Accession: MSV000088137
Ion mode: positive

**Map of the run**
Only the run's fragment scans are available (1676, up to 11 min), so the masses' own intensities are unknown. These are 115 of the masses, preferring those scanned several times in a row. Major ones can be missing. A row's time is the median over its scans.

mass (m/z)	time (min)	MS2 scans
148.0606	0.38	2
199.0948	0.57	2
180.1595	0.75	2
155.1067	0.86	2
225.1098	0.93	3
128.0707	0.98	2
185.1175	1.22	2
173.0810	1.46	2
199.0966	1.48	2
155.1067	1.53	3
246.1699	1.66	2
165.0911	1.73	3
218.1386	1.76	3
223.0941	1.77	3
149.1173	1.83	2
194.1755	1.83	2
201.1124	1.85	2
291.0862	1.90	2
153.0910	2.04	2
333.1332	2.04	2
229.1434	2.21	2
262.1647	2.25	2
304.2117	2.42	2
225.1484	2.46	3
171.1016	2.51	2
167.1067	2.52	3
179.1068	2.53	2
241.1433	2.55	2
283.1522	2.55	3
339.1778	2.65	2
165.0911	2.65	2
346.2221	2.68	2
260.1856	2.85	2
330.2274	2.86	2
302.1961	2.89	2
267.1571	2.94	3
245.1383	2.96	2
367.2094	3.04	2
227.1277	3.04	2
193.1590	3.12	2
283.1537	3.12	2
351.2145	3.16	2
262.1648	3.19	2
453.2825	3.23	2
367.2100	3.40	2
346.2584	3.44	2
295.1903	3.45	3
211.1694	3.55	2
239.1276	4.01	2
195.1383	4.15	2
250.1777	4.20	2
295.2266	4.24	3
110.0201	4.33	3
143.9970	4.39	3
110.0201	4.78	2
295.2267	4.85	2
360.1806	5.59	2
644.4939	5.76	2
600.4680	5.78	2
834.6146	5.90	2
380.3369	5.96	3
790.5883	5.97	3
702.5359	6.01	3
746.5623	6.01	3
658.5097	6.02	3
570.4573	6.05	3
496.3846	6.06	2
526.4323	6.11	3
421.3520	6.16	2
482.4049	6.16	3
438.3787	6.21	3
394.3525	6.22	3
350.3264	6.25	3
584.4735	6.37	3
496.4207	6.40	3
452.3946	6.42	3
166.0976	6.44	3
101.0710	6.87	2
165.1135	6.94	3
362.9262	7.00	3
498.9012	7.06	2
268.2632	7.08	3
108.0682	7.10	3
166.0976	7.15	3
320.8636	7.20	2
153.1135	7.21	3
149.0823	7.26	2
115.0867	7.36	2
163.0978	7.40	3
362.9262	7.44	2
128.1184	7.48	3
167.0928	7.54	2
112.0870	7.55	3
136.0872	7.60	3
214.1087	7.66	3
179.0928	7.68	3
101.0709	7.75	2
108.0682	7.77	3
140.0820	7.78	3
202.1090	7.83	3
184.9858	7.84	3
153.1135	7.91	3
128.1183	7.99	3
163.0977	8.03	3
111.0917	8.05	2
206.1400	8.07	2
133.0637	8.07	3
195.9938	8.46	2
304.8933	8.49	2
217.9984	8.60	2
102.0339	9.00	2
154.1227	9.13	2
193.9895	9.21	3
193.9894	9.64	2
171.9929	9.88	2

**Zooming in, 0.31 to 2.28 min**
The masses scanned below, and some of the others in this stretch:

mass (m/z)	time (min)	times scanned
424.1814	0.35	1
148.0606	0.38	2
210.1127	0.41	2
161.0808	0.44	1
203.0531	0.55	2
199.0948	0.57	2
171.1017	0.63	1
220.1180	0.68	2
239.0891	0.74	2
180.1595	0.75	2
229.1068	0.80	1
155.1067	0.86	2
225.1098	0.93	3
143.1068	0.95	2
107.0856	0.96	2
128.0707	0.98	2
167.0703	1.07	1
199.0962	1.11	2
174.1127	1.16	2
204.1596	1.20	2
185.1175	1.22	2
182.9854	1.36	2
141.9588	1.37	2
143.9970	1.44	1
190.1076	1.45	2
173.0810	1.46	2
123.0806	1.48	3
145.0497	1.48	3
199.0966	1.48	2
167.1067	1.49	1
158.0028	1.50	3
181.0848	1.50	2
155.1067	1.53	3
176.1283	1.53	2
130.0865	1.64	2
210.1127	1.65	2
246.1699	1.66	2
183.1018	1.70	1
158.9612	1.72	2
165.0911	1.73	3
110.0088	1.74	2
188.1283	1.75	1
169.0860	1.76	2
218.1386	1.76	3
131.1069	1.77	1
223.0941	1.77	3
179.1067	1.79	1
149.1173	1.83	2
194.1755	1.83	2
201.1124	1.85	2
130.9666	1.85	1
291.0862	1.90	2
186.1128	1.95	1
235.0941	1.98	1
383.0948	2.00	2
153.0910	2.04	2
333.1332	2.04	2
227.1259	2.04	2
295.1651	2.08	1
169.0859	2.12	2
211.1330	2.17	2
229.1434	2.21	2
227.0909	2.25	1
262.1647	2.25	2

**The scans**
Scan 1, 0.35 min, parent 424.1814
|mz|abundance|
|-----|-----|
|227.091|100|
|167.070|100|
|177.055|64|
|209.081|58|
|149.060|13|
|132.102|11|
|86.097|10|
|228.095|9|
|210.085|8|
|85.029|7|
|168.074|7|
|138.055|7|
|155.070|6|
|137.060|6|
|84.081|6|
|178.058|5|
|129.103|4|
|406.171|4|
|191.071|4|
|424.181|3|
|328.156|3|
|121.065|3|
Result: Ion C17H30NO11+, likely [M+NH4]+ of C17H26O11; structure open.
Fragment ions: 85.029 C4H5O2+; 137.060 C8H9O2+; 149.060 C9H9O2+; 155.070 C8H11O3+; 167.070 C9H11O3+; 177.055 C10H9O3+; 209.081 C11H13O4+; 227.091 C11H15O5+; 406.171 C17H28NO10+ loss of H2O; 424.181 precursor
Chance of each structure for C17H26O11 [M+NH4]+: COc1cc(C(O)C(O)CO)cc(OC)c1OC1OC(CO)C(O)C(O)C1O: 0.15; COc1cc(C(O)C(CO)OC2OC(CO)C(O)C(O)C2O)cc(OC)c1O: 0.13; COc1cc(C(OC2OC(CO)C(O)C(O)C2O)C(O)CO)cc(OC)c1O: 0.12; COc1cc(C(O)C(O)COC2OC(CO)C(O)C(O)C2O)cc(OC)c1O: 0.03; not listed: 0.57

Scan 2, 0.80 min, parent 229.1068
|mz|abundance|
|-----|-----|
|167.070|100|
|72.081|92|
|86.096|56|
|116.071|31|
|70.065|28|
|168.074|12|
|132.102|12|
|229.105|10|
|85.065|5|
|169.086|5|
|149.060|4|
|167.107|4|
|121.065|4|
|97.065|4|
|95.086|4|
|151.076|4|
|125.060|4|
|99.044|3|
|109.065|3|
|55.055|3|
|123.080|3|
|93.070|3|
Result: Fragments with one fitting formula: 167.070 C9H11O3+, 86.096 C5H12N+, 85.065 C5H9O+, 72.081 C4H10N+, 70.065 C4H8N+. Possible markers: 86.096 (leucine or isoleucine immonium), 70.065 (proline immonium).

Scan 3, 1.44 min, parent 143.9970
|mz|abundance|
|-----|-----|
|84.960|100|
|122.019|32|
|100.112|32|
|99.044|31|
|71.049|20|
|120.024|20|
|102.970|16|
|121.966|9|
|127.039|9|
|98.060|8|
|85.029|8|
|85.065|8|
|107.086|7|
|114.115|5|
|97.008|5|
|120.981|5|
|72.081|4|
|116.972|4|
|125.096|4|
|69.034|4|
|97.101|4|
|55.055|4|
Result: No annotation.

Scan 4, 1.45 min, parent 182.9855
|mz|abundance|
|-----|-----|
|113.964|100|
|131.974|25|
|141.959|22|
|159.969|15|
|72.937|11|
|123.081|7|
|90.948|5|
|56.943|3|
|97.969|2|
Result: Reads as inorganic or metal-containing ion.

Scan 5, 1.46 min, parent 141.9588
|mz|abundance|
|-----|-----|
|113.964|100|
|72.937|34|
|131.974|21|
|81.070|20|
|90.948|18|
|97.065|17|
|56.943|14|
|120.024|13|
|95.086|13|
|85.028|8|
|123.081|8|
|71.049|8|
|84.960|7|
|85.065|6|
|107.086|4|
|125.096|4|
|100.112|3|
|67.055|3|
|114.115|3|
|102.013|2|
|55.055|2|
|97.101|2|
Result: Probably not a sample metabolite as such: iron adduct ion, FeC3H4NO2+.

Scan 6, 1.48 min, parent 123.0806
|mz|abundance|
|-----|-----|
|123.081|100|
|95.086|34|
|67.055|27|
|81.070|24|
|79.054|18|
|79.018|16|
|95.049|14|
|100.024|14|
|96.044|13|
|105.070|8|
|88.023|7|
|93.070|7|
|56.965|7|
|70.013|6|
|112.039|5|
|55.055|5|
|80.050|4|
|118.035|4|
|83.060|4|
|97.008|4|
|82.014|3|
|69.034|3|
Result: Ion C8H11O+, likely [M+H]+ of C8H10O; structure open.
Fragment ions: 55.055 C4H7+ loss of C4H4O; 67.055 C5H7+ loss of C3H4O; 69.034 C4H5O+ loss of C4H6; 79.018 C5H3O+ loss of C3H8; 79.054 C6H7+ loss of C2H4O; 81.070 C6H9+ loss of C2H2O; 93.070 C7H9+ loss of CH2O; 95.049 C6H7O+ loss of C2H4; 95.086 C7H11+ loss of CO; 105.070 C8H9+ loss of H2O; 123.081 precursor

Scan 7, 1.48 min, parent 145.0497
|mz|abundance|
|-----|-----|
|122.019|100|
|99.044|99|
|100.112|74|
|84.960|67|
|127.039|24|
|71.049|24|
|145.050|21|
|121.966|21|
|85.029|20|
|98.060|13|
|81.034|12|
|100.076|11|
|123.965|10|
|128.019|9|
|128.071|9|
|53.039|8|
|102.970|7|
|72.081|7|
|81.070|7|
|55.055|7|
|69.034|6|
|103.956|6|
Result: The ion is C6H9O4+. Much of the strong signal is not assigned to this ion.

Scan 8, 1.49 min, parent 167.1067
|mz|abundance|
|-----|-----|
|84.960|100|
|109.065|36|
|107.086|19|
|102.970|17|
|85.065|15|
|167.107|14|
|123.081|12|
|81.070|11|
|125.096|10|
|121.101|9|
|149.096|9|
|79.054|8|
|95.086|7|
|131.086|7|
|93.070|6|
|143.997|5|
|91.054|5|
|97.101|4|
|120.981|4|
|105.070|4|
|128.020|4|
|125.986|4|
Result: Ion C10H15O2+, likely [M+H]+ of C10H14O2; structure open.

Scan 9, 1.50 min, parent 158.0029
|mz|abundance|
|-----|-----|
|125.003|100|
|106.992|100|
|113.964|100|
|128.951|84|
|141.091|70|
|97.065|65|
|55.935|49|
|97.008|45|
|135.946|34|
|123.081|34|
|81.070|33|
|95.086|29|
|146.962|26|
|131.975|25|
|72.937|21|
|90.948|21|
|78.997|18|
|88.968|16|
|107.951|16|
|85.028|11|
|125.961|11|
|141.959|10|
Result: Probably not a sample metabolite as such: iron adduct ion, FeC5H10O2+.

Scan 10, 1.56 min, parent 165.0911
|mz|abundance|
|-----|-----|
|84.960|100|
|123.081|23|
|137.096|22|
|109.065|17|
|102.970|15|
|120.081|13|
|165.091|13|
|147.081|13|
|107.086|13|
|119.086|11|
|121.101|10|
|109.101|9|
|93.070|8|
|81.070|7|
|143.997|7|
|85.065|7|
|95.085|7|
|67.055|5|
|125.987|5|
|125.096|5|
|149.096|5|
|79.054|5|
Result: Losses from the precursor: H2O to 147.081, CO to 137.096, C2H2O to 123.081, CH2O2 to 119.086. Fragments with one fitting formula: 137.096 C9H13O+, 123.081 C8H11O+, 121.101 C9H13+, 120.081 C8H10N+, 119.086 C9H11+, 109.101 C8H13+, 109.065 C7H9O+, 107.086 C8H11+, 95.085 C7H11+, 93.070 C7H9+, 85.065 C5H9O+, 81.070 C6H9+, 67.055 C5H7+.

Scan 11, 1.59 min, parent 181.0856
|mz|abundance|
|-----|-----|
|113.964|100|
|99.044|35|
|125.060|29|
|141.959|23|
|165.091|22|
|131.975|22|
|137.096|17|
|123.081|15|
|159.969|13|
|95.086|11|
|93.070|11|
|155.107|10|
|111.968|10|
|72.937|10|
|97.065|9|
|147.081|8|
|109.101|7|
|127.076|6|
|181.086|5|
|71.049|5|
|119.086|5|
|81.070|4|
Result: The ion is C10H13O3+. Much of the strong signal is not assigned to this ion.

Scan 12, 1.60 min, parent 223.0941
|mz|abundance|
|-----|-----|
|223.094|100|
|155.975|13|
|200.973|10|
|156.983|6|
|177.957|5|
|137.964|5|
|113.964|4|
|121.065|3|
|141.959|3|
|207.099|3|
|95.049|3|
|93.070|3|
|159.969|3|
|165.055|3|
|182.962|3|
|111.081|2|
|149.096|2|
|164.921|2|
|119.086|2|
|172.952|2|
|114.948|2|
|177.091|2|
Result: The ion is C10H16NaO4+. Another ion of the same compound would help confirm this.

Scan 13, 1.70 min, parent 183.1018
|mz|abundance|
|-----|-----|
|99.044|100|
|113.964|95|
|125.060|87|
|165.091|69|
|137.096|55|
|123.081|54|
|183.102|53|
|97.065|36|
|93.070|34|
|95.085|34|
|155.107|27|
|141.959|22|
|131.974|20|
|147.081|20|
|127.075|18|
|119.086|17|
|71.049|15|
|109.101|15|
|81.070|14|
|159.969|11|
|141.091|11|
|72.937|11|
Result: Ion C10H15O3+, likely [M+H]+ of C10H14O3; structure open.
Fragment ions: 71.049 C4H7O+; 81.070 C6H9+; 93.070 C7H9+ loss of C3H6O3; 95.085 C7H11+ loss of C3H4O3; 97.065 C6H9O+ loss of C4H6O2; 99.044 C5H7O2+ loss of C5H8O; 109.101 C8H13+ loss of C2H2O3; 119.086 C9H11+ loss of CH2O2 + H2O; 123.081 C8H11O+ loss of C2H4O2; 125.060 C7H9O2+ loss of C3H6O; 127.075 C7H11O2+ loss of C3H4O; 137.096 C9H13O+ loss of CH2O2; 141.091 C8H13O2+ loss of C2H2O; 147.081 C10H11O+ loss of 2 H2O; 155.107 C9H15O2+ loss of CO; 165.091 C10H13O2+ loss of H2O; 183.102 precursor

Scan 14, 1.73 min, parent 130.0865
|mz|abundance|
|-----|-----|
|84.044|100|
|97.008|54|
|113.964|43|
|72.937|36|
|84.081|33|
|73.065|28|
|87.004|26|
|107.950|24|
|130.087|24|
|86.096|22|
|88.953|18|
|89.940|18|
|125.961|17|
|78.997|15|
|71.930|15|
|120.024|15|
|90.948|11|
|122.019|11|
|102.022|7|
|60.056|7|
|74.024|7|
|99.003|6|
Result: Ion C6H12NO2+, likely [M+H]+ of C6H11NO2; structure open. Much of the strong signal is not assigned to this ion.

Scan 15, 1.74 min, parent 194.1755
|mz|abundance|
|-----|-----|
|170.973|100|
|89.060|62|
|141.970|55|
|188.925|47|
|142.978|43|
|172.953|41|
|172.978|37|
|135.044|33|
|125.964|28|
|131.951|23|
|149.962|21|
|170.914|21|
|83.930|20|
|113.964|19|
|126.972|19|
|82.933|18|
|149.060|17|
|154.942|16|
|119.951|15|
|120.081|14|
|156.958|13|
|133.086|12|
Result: Unassigned.

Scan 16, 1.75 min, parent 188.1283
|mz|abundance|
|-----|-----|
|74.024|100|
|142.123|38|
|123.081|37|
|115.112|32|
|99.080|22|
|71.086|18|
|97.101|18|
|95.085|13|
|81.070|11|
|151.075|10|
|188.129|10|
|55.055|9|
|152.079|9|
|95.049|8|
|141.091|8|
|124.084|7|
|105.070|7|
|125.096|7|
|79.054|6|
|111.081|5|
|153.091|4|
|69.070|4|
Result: Tentatively 2-amino-4-oxononanoic acid, CCCCCC(=O)CC(N)C(=O)O (C9H17NO3, [M+H]+).
Fragment ions: 55.055 C4H7+; 69.070 C5H9+; 71.086 C5H11+; 74.024 C2H4NO2+; 79.054 C6H7+; 81.070 C6H9+; 95.049 C6H7O+; 95.085 C7H11+ loss of C2H7NO3; 97.101 C7H13+ loss of C2H5NO3; 99.080 C6H11O+ loss of C3H7NO2; 105.070 C8H9+; 111.081 C7H11O+ loss of C2H7NO2; 115.112 C7H15O+ loss of C2H3NO2; 123.081 C8H11O+; 125.096 C8H13O+ loss of CH5NO2; 141.091 C8H13O2+ loss of CH5NO; 142.123 C8H16NO+ loss of CH2O2; 153.091 C9H13O2+ loss of H2O + NH3; 188.129 precursor
Chance of each structure for C9H17NO3 [M+H]+: 2-amino-4-oxononanoic acid, CCCCCC(=O)CC(N)C(=O)O: 0.69; not listed: 0.31

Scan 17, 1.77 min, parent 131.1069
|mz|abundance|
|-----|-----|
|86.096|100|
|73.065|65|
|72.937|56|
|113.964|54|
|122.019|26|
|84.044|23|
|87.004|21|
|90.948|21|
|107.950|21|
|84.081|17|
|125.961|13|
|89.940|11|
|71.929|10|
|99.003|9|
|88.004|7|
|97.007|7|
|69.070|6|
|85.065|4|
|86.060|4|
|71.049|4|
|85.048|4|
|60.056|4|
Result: Fragments with one fitting formula: 86.096 C5H12N+, 84.081 C5H10N+, 73.065 C4H9O+, 69.070 C5H9+. Possible markers: 86.096 (leucine or isoleucine immonium), 84.081 (lysine or pipecolate immonium).

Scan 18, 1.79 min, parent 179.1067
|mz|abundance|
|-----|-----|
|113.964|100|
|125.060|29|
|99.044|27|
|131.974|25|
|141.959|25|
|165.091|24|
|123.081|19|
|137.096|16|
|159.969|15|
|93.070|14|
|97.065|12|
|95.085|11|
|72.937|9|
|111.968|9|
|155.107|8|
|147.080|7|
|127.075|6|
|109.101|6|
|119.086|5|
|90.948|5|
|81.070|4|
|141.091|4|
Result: Tentative composition C11H15O2+. Much of the strong signal is not assigned to this ion.

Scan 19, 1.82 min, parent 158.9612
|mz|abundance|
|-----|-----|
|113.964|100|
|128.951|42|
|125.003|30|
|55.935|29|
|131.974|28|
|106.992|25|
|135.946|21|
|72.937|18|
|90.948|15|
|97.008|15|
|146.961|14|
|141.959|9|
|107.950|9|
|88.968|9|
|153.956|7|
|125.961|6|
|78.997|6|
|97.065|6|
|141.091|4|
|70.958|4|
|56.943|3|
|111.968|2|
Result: Reads as inorganic or metal-containing ion.

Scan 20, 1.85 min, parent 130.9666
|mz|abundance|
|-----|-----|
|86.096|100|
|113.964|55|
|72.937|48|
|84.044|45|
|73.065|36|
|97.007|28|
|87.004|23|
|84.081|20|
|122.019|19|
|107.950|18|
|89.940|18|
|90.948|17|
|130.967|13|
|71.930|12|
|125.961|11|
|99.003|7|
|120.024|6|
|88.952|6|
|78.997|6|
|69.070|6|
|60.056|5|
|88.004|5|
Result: Probably not a sample metabolite as such: iron adduct ion, FeC2H5NO2+.

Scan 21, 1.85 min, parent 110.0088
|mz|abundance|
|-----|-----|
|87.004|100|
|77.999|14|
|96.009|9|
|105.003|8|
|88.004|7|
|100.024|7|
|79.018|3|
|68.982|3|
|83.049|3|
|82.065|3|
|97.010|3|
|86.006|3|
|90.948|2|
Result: Probably not a sample metabolite as such: magnesium adduct ion, MgC3H4NO2+.

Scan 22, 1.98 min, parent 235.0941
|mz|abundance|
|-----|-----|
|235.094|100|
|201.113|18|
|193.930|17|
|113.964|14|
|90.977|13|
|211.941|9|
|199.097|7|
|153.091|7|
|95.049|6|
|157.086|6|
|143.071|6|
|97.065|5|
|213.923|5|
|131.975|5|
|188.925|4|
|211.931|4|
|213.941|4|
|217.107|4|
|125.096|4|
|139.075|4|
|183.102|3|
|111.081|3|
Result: Fragments with one fitting formula: 157.086 C8H13O3+, 153.091 C9H13O2+, 143.071 C7H11O3+, 139.075 C8H11O2+, 125.096 C8H13O+, 111.081 C7H11O+, 97.065 C6H9O+, 95.049 C6H7O+.

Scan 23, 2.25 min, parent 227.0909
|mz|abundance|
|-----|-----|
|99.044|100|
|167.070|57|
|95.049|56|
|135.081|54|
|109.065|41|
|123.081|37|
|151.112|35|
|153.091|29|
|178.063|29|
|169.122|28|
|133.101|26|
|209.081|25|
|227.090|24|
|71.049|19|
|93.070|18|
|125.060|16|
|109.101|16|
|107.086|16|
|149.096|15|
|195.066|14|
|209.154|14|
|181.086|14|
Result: Ion C11H15O5+, likely [M+H]+ of C11H14O5; structure open.
Fragment ions: 71.049 C4H7O+; 93.070 C7H9+; 95.049 C6H7O+; 99.044 C5H7O2+; 107.086 C8H11+; 109.065 C7H9O+; 109.101 C8H13+; 123.081 C8H11O+; 125.060 C7H9O2+; 135.081 C9H11O+ loss of C2H4O4; 149.096 C10H13O+ loss of CH2O4; 153.091 C9H13O2+ loss of C2H2O3; 167.070 C9H11O3+ loss of C2H4O2; 178.063 C10H10O3+•; 181.086 C10H13O3+ loss of CH2O2; 195.066 C10H11O4+ loss of CH4O; 209.081 C11H13O4+ loss of H2O; 227.090 precursor

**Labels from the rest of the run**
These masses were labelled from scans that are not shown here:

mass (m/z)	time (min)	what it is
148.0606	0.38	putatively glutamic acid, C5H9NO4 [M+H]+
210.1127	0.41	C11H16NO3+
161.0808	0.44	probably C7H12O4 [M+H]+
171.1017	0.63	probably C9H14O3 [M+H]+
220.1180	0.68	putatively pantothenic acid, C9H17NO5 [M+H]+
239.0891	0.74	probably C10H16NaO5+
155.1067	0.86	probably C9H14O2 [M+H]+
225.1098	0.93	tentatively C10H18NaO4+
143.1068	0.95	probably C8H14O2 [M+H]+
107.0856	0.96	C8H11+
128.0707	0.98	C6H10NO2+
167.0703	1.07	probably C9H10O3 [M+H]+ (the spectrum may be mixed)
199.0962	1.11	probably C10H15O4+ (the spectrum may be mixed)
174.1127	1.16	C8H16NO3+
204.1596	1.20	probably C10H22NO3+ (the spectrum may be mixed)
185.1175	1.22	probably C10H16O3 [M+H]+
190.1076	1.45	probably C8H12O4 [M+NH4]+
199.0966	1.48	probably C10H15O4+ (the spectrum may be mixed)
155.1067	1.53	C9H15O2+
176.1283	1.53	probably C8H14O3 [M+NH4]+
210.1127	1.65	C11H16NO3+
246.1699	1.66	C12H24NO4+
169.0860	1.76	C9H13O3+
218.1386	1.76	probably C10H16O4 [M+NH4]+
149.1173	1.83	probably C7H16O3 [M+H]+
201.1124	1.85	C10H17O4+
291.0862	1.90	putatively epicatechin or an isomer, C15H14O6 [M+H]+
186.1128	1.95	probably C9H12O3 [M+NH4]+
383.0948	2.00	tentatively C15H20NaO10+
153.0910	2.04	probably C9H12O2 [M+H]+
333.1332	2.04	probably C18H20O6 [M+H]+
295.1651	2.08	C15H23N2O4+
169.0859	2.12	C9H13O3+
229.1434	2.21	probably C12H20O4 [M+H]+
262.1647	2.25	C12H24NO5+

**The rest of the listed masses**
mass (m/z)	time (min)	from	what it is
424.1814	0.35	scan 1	probably C17H26O11 [M+NH4]+
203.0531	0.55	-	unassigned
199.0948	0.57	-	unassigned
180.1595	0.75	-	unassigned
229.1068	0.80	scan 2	unassigned
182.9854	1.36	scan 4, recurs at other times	probably an inorganic or metal-containing ion (perhaps background, or a peak's tail)
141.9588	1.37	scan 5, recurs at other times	probably an iron adduct ion (perhaps background, or a peak's tail)
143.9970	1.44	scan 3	unassigned
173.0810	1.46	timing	probably [M+H]+ of the molecule that gives 190.1076 (C8H12O4)
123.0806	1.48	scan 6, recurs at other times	probably C8H10O [M+H]+ (perhaps background, or a peak's tail)
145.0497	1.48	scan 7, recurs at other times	probably C6H9O4+ (the spectrum may be mixed) (perhaps background, or a peak's tail)
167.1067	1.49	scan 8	probably C10H14O2 [M+H]+
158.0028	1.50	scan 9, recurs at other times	probably an iron adduct ion (perhaps background, or a peak's tail)
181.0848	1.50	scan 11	probably C10H13O3+ (the spectrum may be mixed)
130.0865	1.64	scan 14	probably C6H11NO2 [M+H]+ (the spectrum may be mixed)
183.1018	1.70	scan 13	probably C10H14O3 [M+H]+
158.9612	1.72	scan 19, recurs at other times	probably an inorganic or metal-containing ion (perhaps background, or a peak's tail)
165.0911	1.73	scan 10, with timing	probably [M+H-H2O]+ of the molecule that gives 183.1018 (C10H14O3)
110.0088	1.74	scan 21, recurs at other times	probably a magnesium adduct ion (perhaps background, or a peak's tail)
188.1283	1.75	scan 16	tentatively 2-amino-4-oxononanoic acid, C9H17NO3 [M+H]+
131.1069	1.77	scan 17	unassigned
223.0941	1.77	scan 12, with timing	probably [M+Na]+ of the molecule that gives 218.1386 (C10H16O4)
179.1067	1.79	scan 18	tentatively C11H15O2+ (the spectrum may be mixed)
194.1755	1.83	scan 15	unassigned
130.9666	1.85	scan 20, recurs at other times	probably an iron adduct ion (perhaps background, or a peak's tail)
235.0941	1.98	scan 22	unassigned
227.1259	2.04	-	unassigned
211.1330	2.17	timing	probably [M+H-H2O]+ of the molecule that gives 229.1434 (C12H20O4)
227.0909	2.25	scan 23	probably C11H14O5 [M+H]+

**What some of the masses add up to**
- At 1.45 min, 2 masses probably come from one molecule, C8H12O4: 190.1076 [M+NH4]+ and 173.0810 [M+H]+.
- At 1.70 min, 2 masses probably come from one molecule, C10H14O3: 183.1018 [M+H]+ and 165.0911 [M+H-H2O]+.
- At 1.76 min, 2 masses probably come from one molecule, C10H16O4: 218.1386 [M+NH4]+ and 223.0941 [M+Na]+.
- At 2.21 min, 2 masses probably come from one molecule, C12H20O4: 229.1434 [M+H]+ and 211.1330 [M+H-H2O]+.